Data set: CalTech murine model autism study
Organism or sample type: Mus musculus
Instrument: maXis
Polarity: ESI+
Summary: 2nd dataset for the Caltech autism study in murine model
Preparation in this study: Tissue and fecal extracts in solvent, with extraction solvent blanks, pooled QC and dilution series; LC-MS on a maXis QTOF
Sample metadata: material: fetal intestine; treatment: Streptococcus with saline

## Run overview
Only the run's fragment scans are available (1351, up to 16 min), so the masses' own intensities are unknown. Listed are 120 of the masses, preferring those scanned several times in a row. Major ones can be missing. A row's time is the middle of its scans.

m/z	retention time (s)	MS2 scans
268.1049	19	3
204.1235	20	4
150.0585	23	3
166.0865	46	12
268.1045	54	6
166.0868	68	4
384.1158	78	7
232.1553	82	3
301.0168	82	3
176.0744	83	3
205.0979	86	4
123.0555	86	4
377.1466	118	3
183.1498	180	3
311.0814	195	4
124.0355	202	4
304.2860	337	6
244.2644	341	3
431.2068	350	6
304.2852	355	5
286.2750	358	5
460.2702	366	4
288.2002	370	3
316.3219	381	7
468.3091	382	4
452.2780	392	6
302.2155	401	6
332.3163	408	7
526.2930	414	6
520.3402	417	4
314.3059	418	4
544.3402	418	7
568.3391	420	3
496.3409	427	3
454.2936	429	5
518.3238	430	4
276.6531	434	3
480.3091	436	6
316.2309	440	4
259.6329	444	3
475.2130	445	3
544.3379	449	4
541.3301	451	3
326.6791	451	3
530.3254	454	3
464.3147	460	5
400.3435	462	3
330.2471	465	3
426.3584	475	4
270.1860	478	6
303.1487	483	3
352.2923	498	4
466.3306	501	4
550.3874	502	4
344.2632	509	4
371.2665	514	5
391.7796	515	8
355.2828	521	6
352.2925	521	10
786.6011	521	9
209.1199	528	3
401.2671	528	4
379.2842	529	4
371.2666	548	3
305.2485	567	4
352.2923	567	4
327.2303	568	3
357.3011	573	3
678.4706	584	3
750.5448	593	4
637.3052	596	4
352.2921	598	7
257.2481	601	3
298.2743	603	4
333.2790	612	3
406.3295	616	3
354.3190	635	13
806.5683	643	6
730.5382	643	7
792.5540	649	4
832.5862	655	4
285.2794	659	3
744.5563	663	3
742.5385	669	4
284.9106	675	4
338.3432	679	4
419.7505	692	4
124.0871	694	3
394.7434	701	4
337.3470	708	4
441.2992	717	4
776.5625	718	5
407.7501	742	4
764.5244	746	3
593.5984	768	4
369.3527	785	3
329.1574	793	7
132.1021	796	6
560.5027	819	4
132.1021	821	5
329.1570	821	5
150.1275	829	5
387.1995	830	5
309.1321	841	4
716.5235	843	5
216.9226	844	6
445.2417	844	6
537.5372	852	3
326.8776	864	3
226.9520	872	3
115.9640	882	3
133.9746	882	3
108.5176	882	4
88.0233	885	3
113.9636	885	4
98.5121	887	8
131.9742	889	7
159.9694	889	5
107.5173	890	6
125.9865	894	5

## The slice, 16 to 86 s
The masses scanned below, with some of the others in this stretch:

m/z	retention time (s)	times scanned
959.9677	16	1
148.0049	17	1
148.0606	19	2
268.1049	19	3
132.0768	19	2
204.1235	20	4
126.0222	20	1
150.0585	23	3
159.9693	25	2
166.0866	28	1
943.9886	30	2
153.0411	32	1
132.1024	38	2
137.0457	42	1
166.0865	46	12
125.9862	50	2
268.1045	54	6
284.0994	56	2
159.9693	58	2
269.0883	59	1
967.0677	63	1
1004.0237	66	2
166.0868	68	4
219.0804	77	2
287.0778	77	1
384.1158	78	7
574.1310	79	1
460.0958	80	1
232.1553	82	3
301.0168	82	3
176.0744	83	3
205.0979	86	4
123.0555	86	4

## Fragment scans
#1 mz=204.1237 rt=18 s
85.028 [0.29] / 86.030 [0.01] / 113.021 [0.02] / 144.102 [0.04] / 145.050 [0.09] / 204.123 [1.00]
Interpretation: Composition C9H18NO4+; not identified further. Estimated probability 1.00.
Peak formulas, by exact mass:
85.028: C4H5O2+
144.102: C7H14NO2+ (C2H4O2 lost)
145.050: C6H9O4+ (C3H9N lost)
204.123: C9H18NO4+ (precursor)

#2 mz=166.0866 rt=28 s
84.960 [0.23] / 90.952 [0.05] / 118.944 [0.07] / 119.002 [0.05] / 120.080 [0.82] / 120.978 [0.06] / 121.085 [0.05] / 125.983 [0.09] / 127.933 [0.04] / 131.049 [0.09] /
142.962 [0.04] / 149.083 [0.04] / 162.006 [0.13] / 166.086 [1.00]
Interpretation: C9H11NO2, seen as [M+H]+; assigned to Phenylalanine, NC(Cc1ccccc1)C(=O)O. Estimated probability 0.95. Likely class: Carboxylic acids and derivatives.
Ranked candidates for C9H11NO2 [M+H]+:
0.95 Phenylalanine, NC(Cc1ccccc1)C(=O)O
0.05 none of these
Peak formulas, by exact mass:
120.080: C8H10N+ phenylalanine immonium
131.049: C9H7O+ (H2O + NH3 lost)
166.086: C9H12NO2+ (precursor)

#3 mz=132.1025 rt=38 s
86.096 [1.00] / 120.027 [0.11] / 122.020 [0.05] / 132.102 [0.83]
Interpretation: Likely formula C6H13NO2 ([M+H]+, ion C6H14NO2+). Estimated probability 0.99. Likely class: Carboxylic acids and derivatives.
Ranked candidates for C6H13NO2 [M+H]+:
0.30 Leucine, CC(C)CC(N)C(=O)O
0.06 Isoleucine, CCC(C)C(N)C(=O)O
0.64 none of these
Peak formulas, by exact mass:
86.096: C5H12N+ (CH2O2 lost)
132.102: C6H14NO2+ (precursor)

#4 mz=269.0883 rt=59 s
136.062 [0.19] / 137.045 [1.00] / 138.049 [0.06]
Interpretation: C10H12N4O5, seen as [M+H]+; assigned to Inosine, O=c1nc[nH]c2c1ncn2C1OC(CO)C(O)C1O. Estimated probability 0.91. Likely class: Purine nucleosides.
Ranked candidates for C10H12N4O5 [M+H]+:
0.91 Inosine, O=c1nc[nH]c2c1ncn2C1OC(CO)C(O)C1O
0.09 none of these
Peak formulas, by exact mass:
136.062: C7H8N2O+•
137.045: C5H5N4O+

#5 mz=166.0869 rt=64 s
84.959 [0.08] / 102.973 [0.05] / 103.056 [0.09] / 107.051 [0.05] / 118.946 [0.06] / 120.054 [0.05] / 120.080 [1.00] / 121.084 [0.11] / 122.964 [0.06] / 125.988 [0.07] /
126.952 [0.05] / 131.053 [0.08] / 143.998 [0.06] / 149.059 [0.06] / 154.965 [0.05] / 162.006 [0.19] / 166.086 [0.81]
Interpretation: Likely Phenylalanine, NC(Cc1ccccc1)C(=O)O (C9H11NO2, [M+H]+). A better scan would help confirm this. Estimated probability 0.82.
Ranked candidates for C9H11NO2 [M+H]+:
0.82 Phenylalanine, NC(Cc1ccccc1)C(=O)O
0.18 none of these
Peak formulas, by exact mass:
120.080: C8H10N+ phenylalanine immonium
149.059: C9H9O2+ (NH3 lost)
166.086: C9H12NO2+ (precursor)

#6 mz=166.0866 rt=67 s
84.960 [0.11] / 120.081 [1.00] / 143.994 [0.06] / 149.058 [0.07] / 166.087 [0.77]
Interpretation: C9H11NO2, seen as [M+H]+; assigned to Phenylalanine, NC(Cc1ccccc1)C(=O)O. Estimated probability 0.92. Likely class: Carboxylic acids and derivatives. A better scan would help confirm this.
Ranked candidates for C9H11NO2 [M+H]+:
0.92 Phenylalanine, NC(Cc1ccccc1)C(=O)O
0.08 none of these
Peak formulas, by exact mass:
120.081: C8H10N+ phenylalanine immonium
149.058: C9H9O2+ (NH3 lost)
166.087: C9H12NO2+ (precursor)

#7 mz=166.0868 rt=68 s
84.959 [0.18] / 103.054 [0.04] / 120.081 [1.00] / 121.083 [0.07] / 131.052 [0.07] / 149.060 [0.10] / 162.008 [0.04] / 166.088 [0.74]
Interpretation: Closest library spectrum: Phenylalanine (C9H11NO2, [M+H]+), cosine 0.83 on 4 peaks; too weak to name it. Candidate ion formulas, none certain: C9H12NO2+ 0.73. Top candidate: [M+H]+ of C9H11NO2. If C9H12NO2+: peaks explained: 149.060 C9H9O2+, 120.081 C8H10N+, 103.054 C8H7+. Mass differences fit NH3 to 149.060, CH2O2 to 120.081.

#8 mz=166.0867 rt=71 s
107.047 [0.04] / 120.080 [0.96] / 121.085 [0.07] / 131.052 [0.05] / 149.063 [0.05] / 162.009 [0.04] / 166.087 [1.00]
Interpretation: Level 2: Phenylalanine | C9H11NO2 | [M+H]+ | C(=O)(O)C(N)Cc1ccccc1. Compound class: Organic acids and derivatives / Carboxylic acids and derivatives.
Peak formulas, by exact mass:
120.080: C8H10N+ (CH2O2 lost)
166.087: C9H12NO2+ (precursor)

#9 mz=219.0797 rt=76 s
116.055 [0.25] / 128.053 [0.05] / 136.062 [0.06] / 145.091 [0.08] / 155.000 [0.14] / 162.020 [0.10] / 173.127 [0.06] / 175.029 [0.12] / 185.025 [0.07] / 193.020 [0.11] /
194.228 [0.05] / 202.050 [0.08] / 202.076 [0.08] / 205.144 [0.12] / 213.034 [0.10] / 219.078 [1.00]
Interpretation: Ion formula probably C8H15N2O3S+. This spectrum alone may not be enough to confirm it.

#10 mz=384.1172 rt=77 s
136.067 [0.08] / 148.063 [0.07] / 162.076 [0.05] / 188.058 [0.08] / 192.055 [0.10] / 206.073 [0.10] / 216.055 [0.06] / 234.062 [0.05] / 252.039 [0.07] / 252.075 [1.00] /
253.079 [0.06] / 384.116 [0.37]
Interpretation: Mass differences fit C5H8O4 to 252.075. Low-mass fragments fit 162.076 C6H12NO4+.

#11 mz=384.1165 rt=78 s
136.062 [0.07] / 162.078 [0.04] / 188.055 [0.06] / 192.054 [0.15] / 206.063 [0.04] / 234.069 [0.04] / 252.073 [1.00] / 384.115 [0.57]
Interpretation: [M+H]+ of C14H17N5O8; best candidate, uncertain: S-N6-succinyladenosine, O=C(O)CC(Nc1ncnc2c1ncn2C1OC(CO)C(O)C1O)C(=O)O. Estimated probability 0.58.
Ranked candidates for C14H17N5O8 [M+H]+:
0.58 S-N6-succinyladenosine, O=C(O)CC(Nc1ncnc2c1ncn2C1OC(CO)C(O)C1O)C(=O)O
0.42 none of these
Peak formulas, by exact mass:
136.062: C5H6N5+
188.055: C7H10NO5+
192.054: C9H8N2O3+•
252.073: C9H10N5O4+
384.115: C14H18N5O8+ (precursor)

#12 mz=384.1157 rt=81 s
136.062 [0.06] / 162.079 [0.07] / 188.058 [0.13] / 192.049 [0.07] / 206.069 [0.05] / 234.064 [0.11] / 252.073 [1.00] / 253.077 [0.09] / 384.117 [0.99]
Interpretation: [M+H]+ of S-N6-succinyladenosine (C14H17N5O8); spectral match. O=C(O)CC(Nc1ncnc2c1ncn2C1OC(CO)C(O)C1O)C(=O)O. (Nucleosides, nucleotides, and analogues > Purine nucleosides).
Peak formulas, by exact mass:
136.062: C5H6N5+ protonated adenine
188.058: C10H8N2O2+•
234.064: C11H10N2O4+•
252.073: C11H12N2O5+•
384.117: C14H18N5O8+ (precursor)

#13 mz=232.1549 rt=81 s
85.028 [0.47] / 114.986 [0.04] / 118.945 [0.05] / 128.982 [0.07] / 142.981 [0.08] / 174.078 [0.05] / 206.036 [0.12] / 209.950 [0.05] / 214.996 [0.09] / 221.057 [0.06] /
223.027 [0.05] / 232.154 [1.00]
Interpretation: Ion formula probably C11H22NO4+.

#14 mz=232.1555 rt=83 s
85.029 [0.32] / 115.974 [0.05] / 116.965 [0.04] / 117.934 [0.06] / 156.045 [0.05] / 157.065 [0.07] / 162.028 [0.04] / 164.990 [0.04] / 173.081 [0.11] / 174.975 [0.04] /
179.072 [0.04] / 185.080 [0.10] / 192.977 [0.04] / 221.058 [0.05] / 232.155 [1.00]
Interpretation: Mass differences fit C3H9N to 173.081. Low-mass fragments fit 85.029 C4H5O2+.

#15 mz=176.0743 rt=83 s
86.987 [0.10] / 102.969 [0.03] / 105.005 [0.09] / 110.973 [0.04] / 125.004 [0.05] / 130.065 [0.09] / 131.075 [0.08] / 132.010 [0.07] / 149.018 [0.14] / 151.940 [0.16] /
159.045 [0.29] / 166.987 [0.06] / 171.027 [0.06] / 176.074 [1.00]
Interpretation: Ion formula probably C7H14NO2S+. A better scan would help confirm this.

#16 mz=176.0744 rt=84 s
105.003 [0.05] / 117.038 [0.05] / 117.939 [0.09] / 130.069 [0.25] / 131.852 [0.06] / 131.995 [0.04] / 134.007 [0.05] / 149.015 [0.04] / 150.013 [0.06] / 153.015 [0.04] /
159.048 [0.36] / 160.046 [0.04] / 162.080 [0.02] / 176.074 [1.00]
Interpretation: Ion formula probably C7H14NO2S+. A better scan would help confirm this.

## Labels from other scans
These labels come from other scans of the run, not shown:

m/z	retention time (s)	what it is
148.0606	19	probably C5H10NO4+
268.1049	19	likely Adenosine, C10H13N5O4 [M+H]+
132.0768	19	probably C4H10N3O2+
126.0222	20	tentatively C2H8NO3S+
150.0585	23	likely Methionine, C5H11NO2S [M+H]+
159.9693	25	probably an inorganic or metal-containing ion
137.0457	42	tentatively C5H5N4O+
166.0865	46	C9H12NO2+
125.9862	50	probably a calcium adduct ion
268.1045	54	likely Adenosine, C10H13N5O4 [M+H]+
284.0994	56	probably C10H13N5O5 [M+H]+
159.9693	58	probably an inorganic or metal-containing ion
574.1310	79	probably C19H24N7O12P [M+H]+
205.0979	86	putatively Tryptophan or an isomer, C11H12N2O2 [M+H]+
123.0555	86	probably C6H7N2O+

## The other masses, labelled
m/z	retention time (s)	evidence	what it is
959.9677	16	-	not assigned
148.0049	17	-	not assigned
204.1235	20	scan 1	C9H18NO4+
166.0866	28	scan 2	Phenylalanine, C9H11NO2 [M+H]+
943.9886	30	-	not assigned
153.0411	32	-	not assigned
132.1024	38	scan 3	probably C6H13NO2 [M+H]+
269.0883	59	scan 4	Inosine, C10H12N4O5 [M+H]+
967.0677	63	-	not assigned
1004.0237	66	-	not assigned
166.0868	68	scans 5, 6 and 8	likely Phenylalanine, C9H11NO2 [M+H]+
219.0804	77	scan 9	tentatively C8H15N2O3S+
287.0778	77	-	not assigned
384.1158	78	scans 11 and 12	putatively S-N6-succinyladenosine, C14H17N5O8 [M+H]+
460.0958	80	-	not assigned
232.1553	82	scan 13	tentatively C11H22NO4+
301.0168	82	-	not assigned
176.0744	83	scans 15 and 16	tentatively C7H14NO2S+